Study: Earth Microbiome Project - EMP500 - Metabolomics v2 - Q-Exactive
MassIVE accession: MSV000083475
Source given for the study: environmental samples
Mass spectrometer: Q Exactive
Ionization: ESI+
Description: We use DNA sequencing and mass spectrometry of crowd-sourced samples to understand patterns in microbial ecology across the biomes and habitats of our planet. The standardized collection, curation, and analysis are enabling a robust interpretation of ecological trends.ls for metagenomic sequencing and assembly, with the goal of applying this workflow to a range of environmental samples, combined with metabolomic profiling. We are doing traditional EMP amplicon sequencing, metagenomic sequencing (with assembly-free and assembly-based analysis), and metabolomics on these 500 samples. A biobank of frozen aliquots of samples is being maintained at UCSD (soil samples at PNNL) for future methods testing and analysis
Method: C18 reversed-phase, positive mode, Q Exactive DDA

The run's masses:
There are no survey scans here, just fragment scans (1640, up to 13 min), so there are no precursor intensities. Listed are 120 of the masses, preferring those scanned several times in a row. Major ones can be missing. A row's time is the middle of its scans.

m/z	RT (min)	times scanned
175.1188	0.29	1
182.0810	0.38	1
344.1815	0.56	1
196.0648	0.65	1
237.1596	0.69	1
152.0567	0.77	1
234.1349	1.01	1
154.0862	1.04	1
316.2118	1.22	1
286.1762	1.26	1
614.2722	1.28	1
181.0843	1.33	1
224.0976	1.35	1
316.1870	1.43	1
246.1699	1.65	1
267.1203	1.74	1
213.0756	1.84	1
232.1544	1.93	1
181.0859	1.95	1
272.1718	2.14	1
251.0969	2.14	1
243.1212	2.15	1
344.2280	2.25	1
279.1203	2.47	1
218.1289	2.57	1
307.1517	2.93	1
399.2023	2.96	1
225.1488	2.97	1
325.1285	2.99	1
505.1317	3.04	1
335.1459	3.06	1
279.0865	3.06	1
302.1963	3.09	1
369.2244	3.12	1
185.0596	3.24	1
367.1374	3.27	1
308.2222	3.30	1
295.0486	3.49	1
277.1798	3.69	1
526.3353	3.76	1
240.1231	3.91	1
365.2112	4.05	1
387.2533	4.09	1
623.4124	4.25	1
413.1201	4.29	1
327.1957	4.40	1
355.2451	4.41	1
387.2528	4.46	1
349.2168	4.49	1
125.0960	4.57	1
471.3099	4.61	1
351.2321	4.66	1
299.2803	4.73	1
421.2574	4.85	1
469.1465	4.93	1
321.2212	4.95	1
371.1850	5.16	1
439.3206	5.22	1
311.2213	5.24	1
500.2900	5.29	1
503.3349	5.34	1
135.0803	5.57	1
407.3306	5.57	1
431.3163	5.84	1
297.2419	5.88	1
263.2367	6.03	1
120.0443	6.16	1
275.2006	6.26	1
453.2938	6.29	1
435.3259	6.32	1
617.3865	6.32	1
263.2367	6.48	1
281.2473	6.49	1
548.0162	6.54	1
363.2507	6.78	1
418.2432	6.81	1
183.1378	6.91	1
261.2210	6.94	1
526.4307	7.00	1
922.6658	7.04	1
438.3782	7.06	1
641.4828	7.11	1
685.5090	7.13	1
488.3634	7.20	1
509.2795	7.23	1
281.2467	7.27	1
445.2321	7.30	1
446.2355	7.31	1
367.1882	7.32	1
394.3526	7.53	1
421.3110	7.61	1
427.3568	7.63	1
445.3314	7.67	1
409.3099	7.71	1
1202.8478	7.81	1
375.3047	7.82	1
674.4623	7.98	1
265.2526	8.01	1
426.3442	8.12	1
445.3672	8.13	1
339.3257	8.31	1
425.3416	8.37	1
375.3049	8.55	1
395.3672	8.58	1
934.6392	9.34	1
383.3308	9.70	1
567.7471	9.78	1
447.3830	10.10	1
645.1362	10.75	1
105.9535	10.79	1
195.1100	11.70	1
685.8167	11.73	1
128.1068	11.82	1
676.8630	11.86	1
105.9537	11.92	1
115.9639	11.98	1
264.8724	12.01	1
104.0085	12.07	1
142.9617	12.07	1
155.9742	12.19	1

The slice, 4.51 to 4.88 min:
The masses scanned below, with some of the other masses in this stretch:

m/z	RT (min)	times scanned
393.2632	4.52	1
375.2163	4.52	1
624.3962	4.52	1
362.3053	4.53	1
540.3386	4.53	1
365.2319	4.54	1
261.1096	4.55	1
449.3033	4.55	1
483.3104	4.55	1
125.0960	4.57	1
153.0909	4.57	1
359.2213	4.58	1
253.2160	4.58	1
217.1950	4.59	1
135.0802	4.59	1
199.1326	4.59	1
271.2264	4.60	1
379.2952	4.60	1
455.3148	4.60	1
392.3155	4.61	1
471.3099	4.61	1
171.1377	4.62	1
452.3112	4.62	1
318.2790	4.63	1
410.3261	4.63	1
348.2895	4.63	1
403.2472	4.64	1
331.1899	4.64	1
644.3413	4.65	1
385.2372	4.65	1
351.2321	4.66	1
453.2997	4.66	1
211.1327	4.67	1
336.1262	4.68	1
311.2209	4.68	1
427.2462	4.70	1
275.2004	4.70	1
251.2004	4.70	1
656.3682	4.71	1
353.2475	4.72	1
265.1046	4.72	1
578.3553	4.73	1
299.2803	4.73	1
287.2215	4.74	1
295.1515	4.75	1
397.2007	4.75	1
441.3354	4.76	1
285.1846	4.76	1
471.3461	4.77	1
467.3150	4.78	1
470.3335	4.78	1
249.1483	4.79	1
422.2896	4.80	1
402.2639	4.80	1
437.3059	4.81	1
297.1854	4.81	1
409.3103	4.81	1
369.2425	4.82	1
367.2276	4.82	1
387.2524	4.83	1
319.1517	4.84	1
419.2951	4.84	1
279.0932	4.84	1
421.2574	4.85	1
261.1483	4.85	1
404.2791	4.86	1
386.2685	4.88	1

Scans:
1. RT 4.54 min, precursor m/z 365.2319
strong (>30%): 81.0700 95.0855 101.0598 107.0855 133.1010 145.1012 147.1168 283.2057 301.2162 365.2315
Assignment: [M+H]+ of C21H32O5; best candidate, uncertain: Tetrahydrocortisone, CC12CCC(O)CC1CCC1C2C(=O)CC2(C)C1CCC2(O)C(=O)CO.
Candidates for C21H32O5 [M+H]+, with the chance of each:
Tetrahydrocortisone, CC12CCC(O)CC1CCC1C2C(=O)CC2(C)C1CCC2(O)C(=O)CO: 0.65
Tetrahydroaldosterone, CC12CCC(O)CC1CCC1C2C2CC3(C(O)O2)C(C(=O)CO)CCC13: 0.14
other: 0.21
Peaks:
m/z 81.0700 C6H9+
m/z 95.0855 C7H11+
m/z 101.0598 C5H9O2+
m/z 107.0855 C8H11+
m/z 133.1010 C10H13+
m/z 145.1012 C11H13+
m/z 147.1168 C11H15+
m/z 283.2057 C20H27O+
m/z 301.2162 C20H29O2+
m/z 365.2315 precursor

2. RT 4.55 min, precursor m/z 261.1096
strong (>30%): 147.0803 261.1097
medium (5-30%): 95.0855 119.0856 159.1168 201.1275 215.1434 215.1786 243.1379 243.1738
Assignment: Likely formula C13H18O4 ([M+Na]+, ion C13H18NaO4+). This scan alone may not settle the call.
Peaks:
m/z 95.0855 C7H11+
m/z 119.0856 C9H11+
m/z 147.0803 C10H11O+
m/z 159.1168 C12H15+
m/z 261.1097 precursor

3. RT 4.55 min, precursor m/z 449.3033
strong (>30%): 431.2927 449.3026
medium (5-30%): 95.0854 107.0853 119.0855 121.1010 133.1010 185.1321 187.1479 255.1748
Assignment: Best ion formula, uncertain: C28H42NaO3+. Another ion of the same compound would help confirm this.
Peaks:
m/z 95.0854 C7H11+
m/z 107.0853 C8H11+
m/z 119.0855 C9H11+
m/z 133.1010 C10H13+
m/z 185.1321 C14H17+
m/z 187.1479 C14H19+
m/z 255.1748 C18H23O+
m/z 431.2927 C28H40NaO2+
m/z 449.3026 precursor

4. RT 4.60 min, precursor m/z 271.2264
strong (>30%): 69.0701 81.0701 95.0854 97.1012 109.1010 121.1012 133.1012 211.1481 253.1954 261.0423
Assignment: Best ion formula, uncertain: C16H31O3+.
Peaks:
m/z 69.0701 C5H9+
m/z 81.0701 C6H9+
m/z 95.0854 C7H11+
m/z 97.1012 C7H13+
m/z 109.1010 C8H13+
m/z 133.1012 C10H13+

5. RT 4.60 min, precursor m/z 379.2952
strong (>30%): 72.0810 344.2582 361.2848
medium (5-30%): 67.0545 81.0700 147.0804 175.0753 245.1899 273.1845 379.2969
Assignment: Likely formula C22H38N2O3 ([M+H]+, ion C22H39N2O3+).
Peaks:
m/z 67.0545 C5H7+
m/z 72.0810 C4H10N+
m/z 81.0700 C6H9+
m/z 147.0804 C10H11O+
m/z 175.0753 C11H11O2+
m/z 245.1899 C17H25O+
m/z 344.2582 C22H34NO2+
m/z 361.2848 C22H37N2O2+
m/z 379.2969 precursor

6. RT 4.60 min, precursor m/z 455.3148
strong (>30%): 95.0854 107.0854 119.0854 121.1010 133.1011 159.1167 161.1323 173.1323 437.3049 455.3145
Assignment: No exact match. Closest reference: Asiatic Acid, CC1CCC2(C(=O)O)CCC3(C)C(=CCC4C5(C)CC(O)C(O)C(C)(CO)C5CCC43C)C2C1C ([M+H-H2O]+ 471.3469), shifted by -16.0313 (-CH4). Ion formula C29H43O4+. The scaffold is a hypothesis.
Peaks:
m/z 95.0854 C7H11+
m/z 107.0854 C8H11+
m/z 119.0854 C9H11+
m/z 133.1011 C10H13+
m/z 159.1167 C12H15+
m/z 161.1323 C12H17+
m/z 173.1323 C13H17+
m/z 437.3049 C29H41O3+
m/z 455.3145 precursor

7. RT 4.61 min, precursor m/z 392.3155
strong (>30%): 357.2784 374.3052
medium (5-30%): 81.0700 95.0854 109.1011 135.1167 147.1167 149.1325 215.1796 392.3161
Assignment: Ion formula C24H42NO3+; adduct and structure open.
Peaks:
m/z 81.0700 C6H9+
m/z 95.0854 C7H11+
m/z 109.1011 C8H13+
m/z 135.1167 C10H15+
m/z 147.1167 C11H15+
m/z 149.1325 C11H17+
m/z 215.1796 C16H23+
m/z 357.2784 C24H37O2+
m/z 374.3052 C24H40NO2+
m/z 392.3161 precursor

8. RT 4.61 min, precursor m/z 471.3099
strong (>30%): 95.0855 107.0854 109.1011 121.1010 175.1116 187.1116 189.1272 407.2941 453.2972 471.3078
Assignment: Likely formula C29H42O5 ([M+H]+, ion C29H43O5+).
Candidates for C29H42O5 [M+H]+, with the chance of each:
Camphoratin G, C=C(CCC(C)C1CCC2C3=C(C(=O)CC21C)C1(C)CCC(=O)C(C)C1CC3O)C(C)C(=O)O: 0.27
CC(=CCCC(C)C1CCC2(C)C3CCC45OCC3(C(=O)CC12C)C4CCC(=O)C5C)C(=O)O: 0.09
19alpha-19-Hydroxy-3,11-dioxo-12-ursen-28-oic acid, CC1CCC2(C(=O)O)CCC3C(=CC(=O)C4C3(C)CCC3C(C)(C)C(=O)CCC34C)C2C1(C)O: 0.09
other: 0.55
Peaks:
m/z 95.0855 C7H11+
m/z 107.0854 C8H11+
m/z 109.1011 C8H13+
m/z 175.1116 C12H15O+
m/z 187.1116 C13H15O+
m/z 189.1272 C13H17O+
m/z 407.2941 C28H39O2+
m/z 471.3078 precursor

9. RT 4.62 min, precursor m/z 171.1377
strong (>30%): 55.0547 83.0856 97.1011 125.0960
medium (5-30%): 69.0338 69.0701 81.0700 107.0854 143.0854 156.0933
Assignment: A weak lead: FA 8:1 ethyl ester, C10H18O2, [M+H]+.
Peaks:
m/z 55.0547 C4H7+
m/z 69.0338 C4H5O+
m/z 69.0701 C5H9+
m/z 81.0700 C6H9+
m/z 83.0856 C6H11+
m/z 97.1011 C7H13+
m/z 107.0854 C8H11+
m/z 125.0960 C8H13O+

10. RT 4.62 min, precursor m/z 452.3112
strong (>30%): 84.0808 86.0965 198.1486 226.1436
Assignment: Best ion formula, uncertain: C24H42N3O5+. Another ion of the same compound would help confirm this.
Peaks:
m/z 84.0808 C5H10N+
m/z 86.0965 C5H12N+
m/z 198.1486 C11H20NO2+
m/z 226.1436 C12H20NO3+

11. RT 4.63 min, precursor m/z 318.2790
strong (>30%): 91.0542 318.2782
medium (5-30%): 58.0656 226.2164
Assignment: Ion formula C21H36NO+; adduct and structure open. Likely class: Benzene and substituted derivatives.
Peaks:
m/z 58.0656 C3H8N+
m/z 91.0542 C7H7+
m/z 226.2164 C14H28NO+
m/z 318.2782 precursor

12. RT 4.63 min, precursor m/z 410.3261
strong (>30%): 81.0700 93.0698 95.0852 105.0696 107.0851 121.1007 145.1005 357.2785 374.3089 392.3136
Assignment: Best ion formula, uncertain: C24H44NO4+.
Peaks:
m/z 81.0700 C6H9+
m/z 93.0698 C7H9+
m/z 95.0852 C7H11+
m/z 105.0696 C8H9+
m/z 107.0851 C8H11+
m/z 145.1005 C11H13+
m/z 357.2785 C24H37O2+

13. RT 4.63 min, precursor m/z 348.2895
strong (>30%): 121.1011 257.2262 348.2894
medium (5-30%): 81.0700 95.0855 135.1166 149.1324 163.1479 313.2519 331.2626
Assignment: Ion formula C22H38NO2+; adduct and structure open. Likely class: Steroids and steroid derivatives.
Peaks:
m/z 81.0700 C6H9+
m/z 95.0855 C7H11+
m/z 135.1166 C10H15+
m/z 149.1324 C11H17+
m/z 163.1479 C12H19+
m/z 257.2262 C19H29+
m/z 313.2519 C22H33O+
m/z 331.2626 C22H35O2+
m/z 348.2894 precursor

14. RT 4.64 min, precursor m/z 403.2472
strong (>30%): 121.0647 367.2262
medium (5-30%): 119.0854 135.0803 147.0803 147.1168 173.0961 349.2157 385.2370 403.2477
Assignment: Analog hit: Gitoxigenin | CC12CCC(O)CC1CCC1C2CCC2(C)C(C3=CC(=O)OC3)C(O)CC12O | [M+H-H2O]+ | delta +30.0106 | +CH2O. That gives C24H35O5+. Treat the relationship as a lead only.
Peaks:
m/z 119.0854 C9H11+
m/z 121.0647 C8H9O+
m/z 135.0803 C9H11O+
m/z 147.0803 C10H11O+
m/z 147.1168 C11H15+
m/z 173.0961 C12H13O+
m/z 349.2157 C24H29O2+
m/z 367.2262 C24H31O3+
m/z 385.2370 C24H33O4+
m/z 403.2477 precursor

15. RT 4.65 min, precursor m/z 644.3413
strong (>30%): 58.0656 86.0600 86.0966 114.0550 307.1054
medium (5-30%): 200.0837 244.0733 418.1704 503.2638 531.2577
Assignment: [M+H]+ of C30H50ClN5O8; a weak lead is [b-MePro] destruxin E chlorohydrin, CCC(C)C1NC(=O)C2C(C)CCN2C(=O)C(CC(O)CCl)OC(=O)CCNC(=O)C(C)N(C)C(=O)C(C(C)C)N(C)C1=O or something close to it. Likely class: Peptidomimetics.
Candidates for C30H50ClN5O8 [M+H]+, with the chance of each:
[b-MePro] destruxin E chlorohydrin, CCC(C)C1NC(=O)C2C(C)CCN2C(=O)C(CC(O)CCl)OC(=O)CCNC(=O)C(C)N(C)C(=O)C(C(C)C)N(C)C1=O: 0.35
other: 0.65
Peaks:
m/z 58.0656 C3H8N+
m/z 86.0600 C4H8NO+
m/z 86.0966 C5H12N+
m/z 114.0550 C5H8NO2+
m/z 200.0837 C10H15ClNO+
m/z 244.0733 C11H15ClNO3+
m/z 307.1054 C12H20ClN2O5+
m/z 418.1704 C13H29ClN5O8+
m/z 531.2577 C24H40ClN4O7+

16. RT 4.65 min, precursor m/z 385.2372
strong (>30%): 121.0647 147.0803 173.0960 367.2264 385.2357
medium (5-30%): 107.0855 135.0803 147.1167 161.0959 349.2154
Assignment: Likely formula C24H32O4 ([M+H]+, ion C24H33O4+). Likely class: Steroids and steroid derivatives.
Candidates for C24H32O4 [M+H]+, with the chance of each:
CC(C=CC(=O)O)C1CCC2C3CCC4=CC(=O)C=CC4(C)C3CC(O)C12C: 0.10
CC12C=CC(=O)C=C1CCC1C2CCC2(C)C1C1CCC1C2(O)CCC(=O)O: 0.09
CC(=O)C1(C(C)C(=O)O)CCC2C3CCC4=CC(=O)C=CC4(C)C3CCC21C: 0.03
other: 0.78
Peaks:
m/z 107.0855 C8H11+
m/z 121.0647 C8H9O+
m/z 135.0803 C9H11O+
m/z 147.0803 C10H11O+
m/z 147.1167 C11H15+
m/z 161.0959 C11H13O+
m/z 173.0960 C12H13O+
m/z 349.2154 C24H29O2+
m/z 367.2264 C24H31O3+
m/z 385.2357 precursor

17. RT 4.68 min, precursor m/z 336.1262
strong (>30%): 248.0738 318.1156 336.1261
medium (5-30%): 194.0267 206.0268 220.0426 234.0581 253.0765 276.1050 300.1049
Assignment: Likely formula C17H21NO4S ([M+H]+, ion C17H22NO4S+).
Peaks:
m/z 194.0267 C9H8NO2S+
m/z 206.0268 C10H8NO2S+
m/z 220.0426 C11H10NO2S+
m/z 234.0581 C12H12NO2S+
m/z 248.0738 C13H14NO2S+
m/z 253.0765 C12H15NO3S+•
m/z 276.1050 C15H18NO2S+
m/z 300.1049 C17H18NO2S+
m/z 318.1156 C17H20NO3S+
m/z 336.1261 precursor

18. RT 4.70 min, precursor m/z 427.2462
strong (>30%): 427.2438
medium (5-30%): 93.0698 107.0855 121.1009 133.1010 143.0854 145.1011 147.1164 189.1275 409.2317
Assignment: Likely formula C24H36O5 ([M+Na]+, ion C24H36NaO5+). Another ion of the same compound would help confirm this.
Peaks:
m/z 93.0698 C7H9+
m/z 107.0855 C8H11+
m/z 133.1010 C10H13+
m/z 143.0854 C11H11+
m/z 145.1011 C11H13+
m/z 147.1164 C11H15+
m/z 189.1275 C13H17O+
m/z 427.2438 precursor

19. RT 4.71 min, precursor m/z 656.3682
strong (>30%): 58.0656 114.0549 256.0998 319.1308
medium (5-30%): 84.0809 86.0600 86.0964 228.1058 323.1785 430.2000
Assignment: Small ions: 114.0549 C5H8NO2+, 86.0964 C5H12N+, 86.0600 C4H8NO+, 84.0809 C5H10N+, 58.0656 C3H8N+.

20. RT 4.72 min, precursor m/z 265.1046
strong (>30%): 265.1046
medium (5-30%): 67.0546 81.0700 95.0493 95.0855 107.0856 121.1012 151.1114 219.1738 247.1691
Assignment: Likely formula C12H18O5 ([M+Na]+, ion C12H18NaO5+). This scan alone may not settle the call.
Peaks:
m/z 67.0546 C5H7+
m/z 81.0700 C6H9+
m/z 95.0493 C6H7O+
m/z 95.0855 C7H11+
m/z 107.0856 C8H11+
m/z 151.1114 C10H15O+
m/z 265.1046 precursor

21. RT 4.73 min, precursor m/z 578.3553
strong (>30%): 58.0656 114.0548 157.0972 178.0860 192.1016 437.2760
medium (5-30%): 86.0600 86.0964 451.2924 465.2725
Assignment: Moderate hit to destruxin A, C=CCC1OC(=O)CCNC(=O)C(C)N(C)C(=O)C(C(C)C)N(C)C(=O)C(C(C)CC)NC(=O)C2CCCN2C1=O; C29H47N5O7 as [M+H]+. The formula is firmer than the structure. Compound class: Organic acids and derivatives > Peptidomimetics.
Peaks:
m/z 58.0656 C3H8N+
m/z 86.0600 C4H8NO+
m/z 86.0964 C5H12N+
m/z 114.0548 C5H8NO2+
m/z 157.0972 C7H13N2O2+
m/z 178.0860 C10H12NO2+
m/z 437.2760 C22H37N4O5+

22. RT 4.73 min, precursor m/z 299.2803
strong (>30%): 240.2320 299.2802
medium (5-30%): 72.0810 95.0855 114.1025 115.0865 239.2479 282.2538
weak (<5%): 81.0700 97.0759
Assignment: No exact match. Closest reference: a known compound, CCCCCCCCCCCCCCC(=O)NCCCCN=C(N)N ([M+H]+ 355.3431), shifted by -56.0626 (-C4H8). Formula C16H34N4O, [M+H]+. Likely change: C4H8 fewer (shorter chain). The scaffold is a hypothesis.
Peaks:
m/z 72.0810 C4H10N+
m/z 81.0700 C6H9+
m/z 95.0855 C7H11+
m/z 97.0759 C5H9N2+
m/z 114.1025 C5H12N3+
m/z 115.0865 C5H11N2O+
m/z 239.2479 C15H31N2+
m/z 240.2320 C15H30NO+
m/z 282.2538 C16H32N3O+
m/z 299.2802 precursor

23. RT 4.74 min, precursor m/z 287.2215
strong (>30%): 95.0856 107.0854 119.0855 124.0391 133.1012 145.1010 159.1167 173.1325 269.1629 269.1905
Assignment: Best ion formula, uncertain: C16H31O4+.
Peaks:
m/z 95.0856 C7H11+
m/z 107.0854 C8H11+
m/z 119.0855 C9H11+
m/z 133.1012 C10H13+
m/z 145.1010 C11H13+
m/z 173.1325 C13H17+

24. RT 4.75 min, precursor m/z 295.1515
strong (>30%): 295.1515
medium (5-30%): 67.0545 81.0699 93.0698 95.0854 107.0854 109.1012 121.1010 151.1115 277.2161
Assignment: Best ion formula, uncertain: C14H24NaO5+.
Peaks:
m/z 67.0545 C5H7+
m/z 81.0699 C6H9+
m/z 93.0698 C7H9+
m/z 95.0854 C7H11+
m/z 107.0854 C8H11+
m/z 109.1012 C8H13+
m/z 151.1115 C10H15O+
m/z 295.1515 precursor

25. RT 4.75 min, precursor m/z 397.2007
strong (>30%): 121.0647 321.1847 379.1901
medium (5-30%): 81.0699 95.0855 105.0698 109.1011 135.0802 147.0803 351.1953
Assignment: Ion formula C24H29O5+; adduct and structure open.
Peaks:
m/z 81.0699 C6H9+
m/z 95.0855 C7H11+
m/z 105.0698 C8H9+
m/z 109.1011 C8H13+
m/z 121.0647 C8H9O+
m/z 135.0802 C9H11O+
m/z 147.0803 C10H11O+
m/z 321.1847 C22H25O2+
m/z 351.1953 C23H27O3+
m/z 379.1901 C24H27O4+

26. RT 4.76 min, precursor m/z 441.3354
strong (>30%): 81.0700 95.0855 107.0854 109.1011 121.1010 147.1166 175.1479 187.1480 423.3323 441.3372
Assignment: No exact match. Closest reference: Trametenolic acid, CC(C)=CCCC(C(=O)O)C1CCC2(C)C3=C(CCC12C)C1(C)CCC(O)C(C)(C)C1CC3 ([M+H-H2O]+ 439.3571), shifted by +1.9793 (+O -CH2). Ion formula C29H45O3+. The formula is firmer than the structure.
Peaks:
m/z 81.0700 C6H9+
m/z 95.0855 C7H11+
m/z 107.0854 C8H11+
m/z 109.1011 C8H13+
m/z 147.1166 C11H15+
m/z 175.1479 C13H19+
m/z 187.1480 C14H19+
m/z 441.3372 precursor

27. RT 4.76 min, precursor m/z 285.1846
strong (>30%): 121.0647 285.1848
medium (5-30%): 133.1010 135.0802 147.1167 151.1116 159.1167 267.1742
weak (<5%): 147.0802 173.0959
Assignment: [M+H]+, C19H24O2, CC12C=CC(=O)C=C1CCC1C2CCC2(C)C(=O)CCC12, Androsta-1,4-Dien-3,17-Dione [level 2].
Peaks:
m/z 121.0647 C8H9O+
m/z 133.1010 C10H13+
m/z 135.0802 C9H11O+
m/z 147.0802 C10H11O+
m/z 147.1167 C11H15+
m/z 151.1116 C10H15O+
m/z 159.1167 C12H15+
m/z 173.0959 C12H13O+
m/z 267.1742 C19H23O+
m/z 285.1848 precursor

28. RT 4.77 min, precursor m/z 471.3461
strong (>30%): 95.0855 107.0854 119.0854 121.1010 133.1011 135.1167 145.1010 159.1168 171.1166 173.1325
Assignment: Likely formula C30H46O4 ([M+H]+, ion C30H47O4+). Likely class: Prenol lipids.
Peaks:
m/z 95.0855 C7H11+
m/z 107.0854 C8H11+
m/z 119.0854 C9H11+
m/z 133.1011 C10H13+
m/z 135.1167 C10H15+
m/z 145.1010 C11H13+
m/z 159.1168 C12H15+
m/z 171.1166 C13H15+
m/z 173.1325 C13H17+

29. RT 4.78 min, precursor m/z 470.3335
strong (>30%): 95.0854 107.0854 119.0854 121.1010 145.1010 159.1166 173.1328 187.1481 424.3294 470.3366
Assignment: Likely formula C30H44O4 ([M+H]+, ion C30H45O4+). The selected precursor is its M+1 isotope peak.

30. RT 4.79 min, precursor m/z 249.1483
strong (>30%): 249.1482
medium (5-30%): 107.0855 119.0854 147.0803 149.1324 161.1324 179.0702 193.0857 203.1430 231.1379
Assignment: Ion formula C15H21O3+; adduct and structure open. This scan alone may not settle the call.
Peaks:
m/z 107.0855 C8H11+
m/z 119.0854 C9H11+
m/z 147.0803 C10H11O+
m/z 149.1324 C11H17+
m/z 161.1324 C12H17+
m/z 179.0702 C10H11O3+
m/z 193.0857 C11H13O3+
m/z 203.1430 C14H19O+
m/z 231.1379 C15H19O2+
m/z 249.1482 precursor

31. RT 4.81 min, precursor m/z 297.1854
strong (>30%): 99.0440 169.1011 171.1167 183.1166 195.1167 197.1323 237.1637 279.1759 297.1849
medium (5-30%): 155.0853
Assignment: Best ion formula, uncertain: C20H25O2+.
Peaks:
m/z 99.0440 C5H7O2+
m/z 155.0853 C12H11+
m/z 169.1011 C13H13+
m/z 171.1167 C13H15+
m/z 183.1166 C14H15+
m/z 195.1167 C15H15+
m/z 197.1323 C15H17+
m/z 237.1637 C18H21+
m/z 297.1849 precursor

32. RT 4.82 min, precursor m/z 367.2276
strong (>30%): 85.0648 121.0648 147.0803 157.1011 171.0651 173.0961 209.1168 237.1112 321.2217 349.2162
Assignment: Precursor loses H2O to 349.2162, CH2O2 to 321.2217. Tentative formulas, best first: C24H31O3+ 0.75. If C24H31O3+: peaks explained: 349.2162 C24H29O2+, 321.2217 C23H29O+, 209.1168 C12H17O3+, 173.0961 C12H13O+, 157.1011 C12H13+, 147.0803 C10H11O+, 121.0648 C8H9O+, 85.0648 C5H9O+. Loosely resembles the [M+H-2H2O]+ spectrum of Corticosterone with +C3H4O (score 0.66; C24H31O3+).

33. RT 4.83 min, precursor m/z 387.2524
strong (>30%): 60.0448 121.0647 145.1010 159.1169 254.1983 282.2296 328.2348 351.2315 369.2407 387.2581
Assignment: Precursor loses H2O to 369.2407, 2 H2O to 351.2315. Small ions: 159.1169 C12H15+, 145.1010 C11H13+, 121.0647 C8H9O+, 60.0448 C2H6NO+.

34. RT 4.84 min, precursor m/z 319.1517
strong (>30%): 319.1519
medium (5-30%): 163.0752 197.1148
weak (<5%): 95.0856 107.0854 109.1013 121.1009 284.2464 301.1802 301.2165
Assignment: Best ion formula, uncertain: C16H24NaO5+.
Peaks:
m/z 95.0856 C7H11+
m/z 107.0854 C8H11+
m/z 109.1013 C8H13+
m/z 163.0752 C10H11O2+
m/z 197.1148 C9H18NaO3+
m/z 319.1519 precursor

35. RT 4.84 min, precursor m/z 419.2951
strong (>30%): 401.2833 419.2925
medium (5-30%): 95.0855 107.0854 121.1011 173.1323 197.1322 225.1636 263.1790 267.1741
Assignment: Best ion formula, uncertain: C29H39O2+. This scan alone may not settle the call.
Peaks:
m/z 95.0855 C7H11+
m/z 107.0854 C8H11+
m/z 173.1323 C13H17+
m/z 197.1322 C15H17+
m/z 225.1636 C17H21+
m/z 263.1790 C20H23+
m/z 267.1741 C19H23O+
m/z 401.2833 C29H37O+
m/z 419.2925 precursor

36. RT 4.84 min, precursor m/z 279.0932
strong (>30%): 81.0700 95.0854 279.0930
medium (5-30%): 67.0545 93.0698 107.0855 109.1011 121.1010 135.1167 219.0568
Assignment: Ion formula C18H16OP+; adduct and structure open.

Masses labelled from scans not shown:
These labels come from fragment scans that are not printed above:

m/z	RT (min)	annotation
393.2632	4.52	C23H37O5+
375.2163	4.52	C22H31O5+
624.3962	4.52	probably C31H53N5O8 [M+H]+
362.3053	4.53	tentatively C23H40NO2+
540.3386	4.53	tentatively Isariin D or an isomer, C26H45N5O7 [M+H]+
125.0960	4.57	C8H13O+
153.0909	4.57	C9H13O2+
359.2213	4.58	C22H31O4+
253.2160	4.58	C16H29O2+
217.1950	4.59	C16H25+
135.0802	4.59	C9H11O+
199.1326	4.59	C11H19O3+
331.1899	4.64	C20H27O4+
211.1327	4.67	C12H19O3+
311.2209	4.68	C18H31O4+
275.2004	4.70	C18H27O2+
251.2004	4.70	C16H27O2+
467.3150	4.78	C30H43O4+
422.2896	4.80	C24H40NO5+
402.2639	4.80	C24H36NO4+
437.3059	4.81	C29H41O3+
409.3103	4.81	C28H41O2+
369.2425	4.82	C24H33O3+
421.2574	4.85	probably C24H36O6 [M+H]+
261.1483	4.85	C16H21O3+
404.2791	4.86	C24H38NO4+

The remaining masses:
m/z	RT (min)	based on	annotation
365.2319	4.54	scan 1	tentatively Tetrahydrocortisone, C21H32O5 [M+H]+
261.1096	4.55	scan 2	probably C13H18O4 [M+Na]+
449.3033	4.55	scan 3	tentatively C28H42NaO3+
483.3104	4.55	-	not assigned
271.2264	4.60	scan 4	tentatively C16H31O3+
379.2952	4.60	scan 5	probably C22H38N2O3 [M+H]+
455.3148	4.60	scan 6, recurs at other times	C29H43O4+ (perhaps background, or a peak's tail)
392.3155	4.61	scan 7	C24H42NO3+
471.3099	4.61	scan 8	probably C29H42O5 [M+H]+
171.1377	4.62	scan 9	tentatively FA 8:1 ethyl ester, C10H18O2 [M+H]+
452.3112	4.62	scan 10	tentatively C24H42N3O5+
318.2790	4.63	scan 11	C21H36NO+
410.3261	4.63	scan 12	tentatively C24H44NO4+
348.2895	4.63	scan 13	C22H38NO2+
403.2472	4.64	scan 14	C24H35O5+
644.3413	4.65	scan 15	tentatively [b-MePro] destruxin E chlorohydrin or an isomer, C30H50ClN5O8 [M+H]+
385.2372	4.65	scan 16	probably C24H32O4 [M+H]+
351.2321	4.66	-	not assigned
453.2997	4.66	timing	probably [M+H-H2O]+ of the molecule that gives 471.3099 (C29H42O5)
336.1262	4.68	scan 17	probably C17H21NO4S [M+H]+
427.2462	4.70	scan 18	probably C24H36O5 [M+Na]+
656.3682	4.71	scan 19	not assigned
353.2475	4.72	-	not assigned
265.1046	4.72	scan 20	probably C12H18O5 [M+Na]+
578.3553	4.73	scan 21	tentatively destruxin A or an isomer, C29H47N5O7 [M+H]+
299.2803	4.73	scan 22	probably C16H34N4O [M+H]+
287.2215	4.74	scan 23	tentatively C16H31O4+
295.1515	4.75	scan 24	tentatively C14H24NaO5+
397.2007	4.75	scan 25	C24H29O5+
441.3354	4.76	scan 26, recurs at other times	C29H45O3+ (perhaps background, or a peak's tail)
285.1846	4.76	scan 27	putatively Androsta-1,4-Dien-3,17-Dione, C19H24O2 [M+H]+
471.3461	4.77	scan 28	probably C30H46O4 [M+H]+
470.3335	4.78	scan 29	perhaps an isotope peak of C30H45O4+
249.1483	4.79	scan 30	probably C15H21O3+
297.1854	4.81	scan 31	tentatively C20H25O2+
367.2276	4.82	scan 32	not assigned
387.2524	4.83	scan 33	not assigned
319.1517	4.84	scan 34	tentatively C16H24NaO5+
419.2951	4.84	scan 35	tentatively C29H39O2+
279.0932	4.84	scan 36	probably C18H16OP+
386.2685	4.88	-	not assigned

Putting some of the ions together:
- At 4.61 min, 2 masses probably come from one molecule, C29H42O5: 471.3099 [M+H]+ and 453.2997 [M+H-H2O]+.